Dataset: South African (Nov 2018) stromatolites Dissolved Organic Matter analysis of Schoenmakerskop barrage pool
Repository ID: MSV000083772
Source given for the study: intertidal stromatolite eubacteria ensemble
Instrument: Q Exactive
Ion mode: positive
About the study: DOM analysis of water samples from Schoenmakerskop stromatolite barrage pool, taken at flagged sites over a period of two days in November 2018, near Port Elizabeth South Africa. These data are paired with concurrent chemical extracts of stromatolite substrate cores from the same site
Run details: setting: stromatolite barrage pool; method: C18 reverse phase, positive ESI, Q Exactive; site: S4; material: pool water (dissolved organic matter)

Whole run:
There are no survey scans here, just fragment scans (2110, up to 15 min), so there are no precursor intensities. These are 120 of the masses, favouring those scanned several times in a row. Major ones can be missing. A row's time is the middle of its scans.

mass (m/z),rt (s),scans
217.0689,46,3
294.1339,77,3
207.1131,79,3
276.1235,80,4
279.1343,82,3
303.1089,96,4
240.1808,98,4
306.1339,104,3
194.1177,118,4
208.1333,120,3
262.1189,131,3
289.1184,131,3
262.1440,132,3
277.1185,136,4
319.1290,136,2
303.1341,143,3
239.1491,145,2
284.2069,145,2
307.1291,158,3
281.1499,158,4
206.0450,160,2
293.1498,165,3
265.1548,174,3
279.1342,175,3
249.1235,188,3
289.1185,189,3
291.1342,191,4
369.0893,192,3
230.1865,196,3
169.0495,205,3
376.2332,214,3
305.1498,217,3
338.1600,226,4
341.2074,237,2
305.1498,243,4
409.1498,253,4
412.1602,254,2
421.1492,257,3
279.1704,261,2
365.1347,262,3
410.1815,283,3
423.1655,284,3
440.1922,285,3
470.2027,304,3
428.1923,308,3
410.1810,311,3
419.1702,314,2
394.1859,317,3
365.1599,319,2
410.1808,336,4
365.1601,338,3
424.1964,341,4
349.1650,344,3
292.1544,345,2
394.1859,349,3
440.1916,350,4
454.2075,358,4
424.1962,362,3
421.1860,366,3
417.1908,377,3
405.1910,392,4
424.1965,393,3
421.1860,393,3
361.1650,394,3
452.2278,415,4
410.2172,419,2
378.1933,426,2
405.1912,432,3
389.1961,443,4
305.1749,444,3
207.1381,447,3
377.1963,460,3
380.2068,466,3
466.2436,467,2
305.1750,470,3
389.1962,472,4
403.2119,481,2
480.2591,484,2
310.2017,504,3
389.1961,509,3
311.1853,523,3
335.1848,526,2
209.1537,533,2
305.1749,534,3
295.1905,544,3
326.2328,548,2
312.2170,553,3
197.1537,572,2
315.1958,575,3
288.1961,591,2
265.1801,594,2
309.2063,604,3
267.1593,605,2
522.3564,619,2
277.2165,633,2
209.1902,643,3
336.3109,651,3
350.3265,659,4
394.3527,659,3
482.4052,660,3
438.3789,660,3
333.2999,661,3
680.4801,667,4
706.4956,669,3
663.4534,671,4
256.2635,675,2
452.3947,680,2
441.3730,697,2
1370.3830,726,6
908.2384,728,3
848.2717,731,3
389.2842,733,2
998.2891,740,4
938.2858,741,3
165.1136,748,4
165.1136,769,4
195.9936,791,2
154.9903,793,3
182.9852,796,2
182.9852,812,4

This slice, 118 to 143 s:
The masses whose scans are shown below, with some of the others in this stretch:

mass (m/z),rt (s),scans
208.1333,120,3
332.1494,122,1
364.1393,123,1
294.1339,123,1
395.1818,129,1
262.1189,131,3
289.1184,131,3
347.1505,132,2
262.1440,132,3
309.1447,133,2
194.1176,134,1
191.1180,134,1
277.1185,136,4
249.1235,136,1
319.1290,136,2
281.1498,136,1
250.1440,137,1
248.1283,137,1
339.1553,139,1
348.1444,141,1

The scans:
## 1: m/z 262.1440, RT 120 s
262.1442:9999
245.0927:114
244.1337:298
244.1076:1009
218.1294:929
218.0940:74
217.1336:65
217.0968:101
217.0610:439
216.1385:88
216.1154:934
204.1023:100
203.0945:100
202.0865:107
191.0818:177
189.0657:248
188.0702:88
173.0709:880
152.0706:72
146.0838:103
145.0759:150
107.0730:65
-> Ion formula probably C15H20NO3+.

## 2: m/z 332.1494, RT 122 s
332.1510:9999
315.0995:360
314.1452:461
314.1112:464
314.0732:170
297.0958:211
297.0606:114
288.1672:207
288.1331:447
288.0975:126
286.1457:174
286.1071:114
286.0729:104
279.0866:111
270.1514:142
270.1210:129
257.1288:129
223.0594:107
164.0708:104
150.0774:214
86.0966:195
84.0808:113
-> Ion formula probably C18H22NO5+. This scan alone may not settle the call.

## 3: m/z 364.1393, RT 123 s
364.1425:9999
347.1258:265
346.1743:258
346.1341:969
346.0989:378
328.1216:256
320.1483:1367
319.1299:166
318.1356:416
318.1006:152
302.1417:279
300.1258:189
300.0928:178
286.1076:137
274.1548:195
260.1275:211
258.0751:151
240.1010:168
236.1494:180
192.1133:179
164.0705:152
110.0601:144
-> Losses from the precursor: CO2 to 320.1483. Fragments with one fitting formula: 110.0601 C6H8NO+.

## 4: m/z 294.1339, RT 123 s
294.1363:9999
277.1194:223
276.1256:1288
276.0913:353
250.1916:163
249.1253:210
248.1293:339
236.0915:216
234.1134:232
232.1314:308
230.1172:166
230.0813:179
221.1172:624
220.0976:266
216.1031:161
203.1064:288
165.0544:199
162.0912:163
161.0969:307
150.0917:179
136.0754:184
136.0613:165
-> Losses from the precursor: CH2O2 to 248.1293, C2H4O2 to 234.1134, CH2O2 + H2O to 230.1172, C5H8O4 to 162.0912. Fragments with one fitting formula: 150.0917 C9H12NO+, 136.0754 C8H10NO+.

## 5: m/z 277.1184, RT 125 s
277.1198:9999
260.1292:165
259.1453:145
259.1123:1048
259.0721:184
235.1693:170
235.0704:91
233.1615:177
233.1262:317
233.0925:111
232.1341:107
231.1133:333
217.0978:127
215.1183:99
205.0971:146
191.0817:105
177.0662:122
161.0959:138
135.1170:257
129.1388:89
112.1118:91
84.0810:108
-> Composition C14H17N2O4+; not identified further. This scan alone may not settle the call.

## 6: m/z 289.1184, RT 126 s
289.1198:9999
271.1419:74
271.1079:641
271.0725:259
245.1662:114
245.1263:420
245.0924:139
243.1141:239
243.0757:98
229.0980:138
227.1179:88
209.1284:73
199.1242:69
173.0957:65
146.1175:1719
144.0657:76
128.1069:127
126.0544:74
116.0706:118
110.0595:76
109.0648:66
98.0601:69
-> Likely formula C15H16N2O4 ([M+H]+, ion C15H17N2O4+).

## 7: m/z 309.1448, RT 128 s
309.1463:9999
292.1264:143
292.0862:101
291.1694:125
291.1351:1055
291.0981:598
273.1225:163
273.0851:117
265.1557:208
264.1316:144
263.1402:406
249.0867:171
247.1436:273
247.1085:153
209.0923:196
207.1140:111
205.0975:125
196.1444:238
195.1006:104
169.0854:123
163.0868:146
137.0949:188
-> Ion formula probably C15H21N2O5+. This scan alone may not settle the call.

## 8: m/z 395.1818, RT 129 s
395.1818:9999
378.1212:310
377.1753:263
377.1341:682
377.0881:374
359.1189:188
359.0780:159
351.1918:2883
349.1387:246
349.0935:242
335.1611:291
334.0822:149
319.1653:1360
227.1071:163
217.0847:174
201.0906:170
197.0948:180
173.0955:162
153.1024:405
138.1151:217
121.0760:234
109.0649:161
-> Ranked ion formulas (unconfirmed): C19H27N2O7+ 0.21. Losses from the precursor: CO2 to 351.1918, C2H4O2 to 335.1611. Fragments with one fitting formula: 153.1024 C8H13N2O+, 121.0760 C7H9N2+, 109.0649 C7H9O+.

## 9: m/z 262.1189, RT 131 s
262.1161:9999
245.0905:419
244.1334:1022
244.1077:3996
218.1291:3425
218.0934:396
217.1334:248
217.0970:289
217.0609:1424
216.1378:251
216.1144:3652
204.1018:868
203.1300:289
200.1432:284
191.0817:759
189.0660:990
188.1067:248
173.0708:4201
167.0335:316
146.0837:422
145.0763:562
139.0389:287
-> Likely formula C13H15N3O3 ([M+H]+, ion C13H16N3O3+). (p = 0.80).
Peak formulas, by exact mass: 139.0389 = C7H7O3+; 145.0763 = C9H9N2+; 146.0837 = C9H10N2+•; 173.0708 = C10H9N2O+; 188.1067 = C12H14NO+; 189.0660 = C10H9N2O2+; 191.0817 = C10H11N2O2+; 204.1018 = C12H14NO2+; 217.0609 = C11H9N2O3+; 217.0970 = C12H13N2O2+; 218.1291 = C12H16N3O+; 244.1077 = C13H14N3O2+; 262.1161 = precursor

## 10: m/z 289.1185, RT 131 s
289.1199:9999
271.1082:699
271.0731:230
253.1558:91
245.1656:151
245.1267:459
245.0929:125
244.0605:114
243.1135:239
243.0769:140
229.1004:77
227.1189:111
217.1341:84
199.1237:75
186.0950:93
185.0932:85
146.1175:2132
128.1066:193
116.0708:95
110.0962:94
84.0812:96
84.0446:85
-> Likely formula C15H16N2O4 ([M+H]+, ion C15H17N2O4+).

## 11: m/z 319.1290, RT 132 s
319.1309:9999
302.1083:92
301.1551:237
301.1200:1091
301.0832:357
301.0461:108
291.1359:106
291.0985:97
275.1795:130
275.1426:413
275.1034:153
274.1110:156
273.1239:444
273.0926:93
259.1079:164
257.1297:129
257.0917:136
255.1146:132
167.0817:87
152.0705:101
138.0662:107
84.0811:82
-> Losses from the precursor: CH2O2 to 273.1239, C2H4O2 to 259.1079. Fragments with one fitting formula: 167.0817 C8H11N2O2+, 152.0705 C8H10NO2+, 138.0662 C6H8N3O+, 84.0811 C5H10N+.

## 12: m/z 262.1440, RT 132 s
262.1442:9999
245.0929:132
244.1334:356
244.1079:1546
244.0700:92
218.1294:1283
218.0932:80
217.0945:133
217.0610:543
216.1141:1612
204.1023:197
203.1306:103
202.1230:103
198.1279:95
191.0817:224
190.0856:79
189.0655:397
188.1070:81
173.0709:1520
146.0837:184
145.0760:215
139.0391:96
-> Ion formula probably C15H20NO3+.

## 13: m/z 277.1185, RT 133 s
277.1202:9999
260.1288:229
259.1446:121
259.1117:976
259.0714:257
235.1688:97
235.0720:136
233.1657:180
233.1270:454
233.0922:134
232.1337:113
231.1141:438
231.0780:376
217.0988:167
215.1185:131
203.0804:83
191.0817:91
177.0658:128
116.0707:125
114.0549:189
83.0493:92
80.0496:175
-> Losses from the precursor: C3H6 to 235.0720. Fragments with one fitting formula: 116.0707 C5H10NO2+, 114.0549 C5H8NO2+, 83.0493 C5H7O+, 80.0496 C5H6N+.

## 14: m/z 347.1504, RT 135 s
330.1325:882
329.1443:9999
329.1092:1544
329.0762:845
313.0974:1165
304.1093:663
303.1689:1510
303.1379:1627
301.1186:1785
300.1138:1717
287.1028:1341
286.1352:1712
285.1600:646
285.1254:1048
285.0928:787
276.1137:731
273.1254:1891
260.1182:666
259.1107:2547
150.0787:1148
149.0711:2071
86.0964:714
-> Fragments with one fitting formula: 86.0964 C5H12N+.

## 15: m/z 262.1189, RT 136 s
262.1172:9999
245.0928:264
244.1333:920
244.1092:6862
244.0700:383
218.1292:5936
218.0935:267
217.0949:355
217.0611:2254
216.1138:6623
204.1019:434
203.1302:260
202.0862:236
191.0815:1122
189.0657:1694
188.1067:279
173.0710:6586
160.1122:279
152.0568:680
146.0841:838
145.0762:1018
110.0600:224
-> Likely formula C13H15N3O3 ([M+H]+, ion C13H16N3O3+). (p = 0.80).
Peak formulas, by exact mass: 145.0762 = C9H9N2+; 146.0841 = C9H10N2+•; 160.1122 = C11H14N+; 173.0710 = C10H9N2O+; 188.1067 = C12H14NO+; 189.0657 = C10H9N2O2+; 191.0815 = C10H11N2O2+; 204.1019 = C12H14NO2+; 216.1138 = C12H14N3O+; 217.0611 = C11H9N2O3+; 218.1292 = C12H16N3O+; 262.1172 = precursor

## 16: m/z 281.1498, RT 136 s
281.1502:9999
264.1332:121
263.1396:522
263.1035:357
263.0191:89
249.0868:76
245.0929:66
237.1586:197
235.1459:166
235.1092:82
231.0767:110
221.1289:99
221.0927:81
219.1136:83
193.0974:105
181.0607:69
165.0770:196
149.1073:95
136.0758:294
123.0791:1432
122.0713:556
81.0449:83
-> Ion formula probably C14H21N2O4+. This scan alone may not settle the call.

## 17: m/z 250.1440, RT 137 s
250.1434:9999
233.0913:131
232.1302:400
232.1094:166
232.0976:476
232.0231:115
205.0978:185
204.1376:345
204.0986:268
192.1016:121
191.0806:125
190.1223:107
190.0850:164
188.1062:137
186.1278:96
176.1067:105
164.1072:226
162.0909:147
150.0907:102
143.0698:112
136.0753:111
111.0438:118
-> Composition C14H20NO3+; not identified further.

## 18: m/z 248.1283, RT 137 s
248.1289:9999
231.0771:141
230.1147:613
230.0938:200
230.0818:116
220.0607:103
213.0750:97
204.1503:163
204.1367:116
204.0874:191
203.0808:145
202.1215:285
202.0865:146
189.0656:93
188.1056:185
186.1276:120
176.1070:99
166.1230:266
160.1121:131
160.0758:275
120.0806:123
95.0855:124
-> Ion formula probably C14H18NO3+.

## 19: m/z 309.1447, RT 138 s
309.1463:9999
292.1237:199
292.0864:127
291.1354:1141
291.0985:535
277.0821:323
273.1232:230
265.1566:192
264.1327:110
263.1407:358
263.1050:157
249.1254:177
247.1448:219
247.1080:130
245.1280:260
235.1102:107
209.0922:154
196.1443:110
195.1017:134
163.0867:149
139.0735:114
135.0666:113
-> Ion formula probably C15H21N2O5+. This scan alone may not settle the call.

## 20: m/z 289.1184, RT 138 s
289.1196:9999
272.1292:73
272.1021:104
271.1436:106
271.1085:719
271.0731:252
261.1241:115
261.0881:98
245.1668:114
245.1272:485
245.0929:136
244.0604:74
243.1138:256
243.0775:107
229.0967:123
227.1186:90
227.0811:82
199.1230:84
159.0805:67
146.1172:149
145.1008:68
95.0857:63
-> Likely formula C15H16N2O4 ([M+H]+, ion C15H17N2O4+).

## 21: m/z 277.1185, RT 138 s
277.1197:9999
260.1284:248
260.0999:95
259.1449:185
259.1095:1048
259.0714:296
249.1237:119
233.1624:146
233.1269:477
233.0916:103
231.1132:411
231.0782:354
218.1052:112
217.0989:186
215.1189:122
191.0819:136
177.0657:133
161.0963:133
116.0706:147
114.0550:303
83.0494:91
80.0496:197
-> Composition C14H17N2O4+; not identified further. This scan alone may not settle the call.

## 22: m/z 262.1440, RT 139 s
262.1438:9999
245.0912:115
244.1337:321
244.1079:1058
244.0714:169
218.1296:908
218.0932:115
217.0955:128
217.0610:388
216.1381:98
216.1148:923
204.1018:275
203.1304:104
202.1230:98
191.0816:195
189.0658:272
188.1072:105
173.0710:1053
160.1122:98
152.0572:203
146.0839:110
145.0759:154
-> Ion formula probably C15H20NO3+.

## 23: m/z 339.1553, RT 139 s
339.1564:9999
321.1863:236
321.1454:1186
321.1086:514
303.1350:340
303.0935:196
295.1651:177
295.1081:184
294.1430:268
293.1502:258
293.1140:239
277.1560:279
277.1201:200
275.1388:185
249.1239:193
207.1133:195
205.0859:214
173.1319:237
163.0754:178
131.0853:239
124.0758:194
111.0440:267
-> Composition C16H23N2O6+; not identified further. (p = 0.90).
Peak formulas, by exact mass: 111.0440 = C6H7O2+; 124.0758 = C7H10NO+; 131.0853 = C10H11+; 163.0754 = C10H11O2+; 173.1319 = C13H17+; 205.0859 = C12H13O3+; 207.1133 = C11H15N2O2+; 249.1239 = C13H17N2O3+; 275.1388 = C15H19N2O3+; 293.1140 = C14H17N2O5+; 293.1502 = C15H21N2O4+; 295.1651 = C15H23N2O4+; 303.1350 = C16H19N2O4+; 321.1454 = C16H21N2O5+; 339.1564 = precursor

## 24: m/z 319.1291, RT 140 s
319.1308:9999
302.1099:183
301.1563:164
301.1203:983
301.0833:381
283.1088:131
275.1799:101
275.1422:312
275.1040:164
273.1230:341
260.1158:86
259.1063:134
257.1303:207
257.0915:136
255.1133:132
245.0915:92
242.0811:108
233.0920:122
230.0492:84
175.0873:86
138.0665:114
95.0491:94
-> Losses from the precursor: 2 H2O to 283.1088, CH2O2 to 273.1230, CH2O2 + H2O to 255.1133. Fragments with one fitting formula: 138.0665 C6H8N3O+, 95.0491 C6H7O+.

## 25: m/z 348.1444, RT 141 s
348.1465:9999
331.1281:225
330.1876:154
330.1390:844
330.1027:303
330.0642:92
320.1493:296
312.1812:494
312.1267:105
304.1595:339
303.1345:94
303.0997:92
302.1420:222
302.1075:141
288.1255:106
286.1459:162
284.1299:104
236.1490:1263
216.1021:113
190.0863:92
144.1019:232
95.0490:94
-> Losses from the precursor: CO to 320.1493. Fragments with one fitting formula: 144.1019 C7H14NO2+, 95.0490 C6H7O+.

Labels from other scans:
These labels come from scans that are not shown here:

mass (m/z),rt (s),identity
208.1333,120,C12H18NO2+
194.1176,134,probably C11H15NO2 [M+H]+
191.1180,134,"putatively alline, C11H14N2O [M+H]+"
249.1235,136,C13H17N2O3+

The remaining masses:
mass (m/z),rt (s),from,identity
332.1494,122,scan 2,tentatively C18H22NO5+
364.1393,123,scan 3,not assigned
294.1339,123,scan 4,not assigned
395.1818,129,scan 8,not assigned
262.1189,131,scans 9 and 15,probably C13H15N3O3 [M+H]+
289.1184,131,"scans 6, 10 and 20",probably C15H16N2O4 [M+H]+
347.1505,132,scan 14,not assigned
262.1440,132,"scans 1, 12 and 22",tentatively C15H20NO3+
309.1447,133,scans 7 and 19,tentatively C15H21N2O5+
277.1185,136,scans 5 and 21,probably C14H17N2O4+
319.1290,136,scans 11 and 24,not assigned
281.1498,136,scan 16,tentatively C14H21N2O4+
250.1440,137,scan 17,probably C14H20NO3+
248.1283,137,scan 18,tentatively C14H18NO3+
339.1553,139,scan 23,C16H23N2O6+
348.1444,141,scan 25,not assigned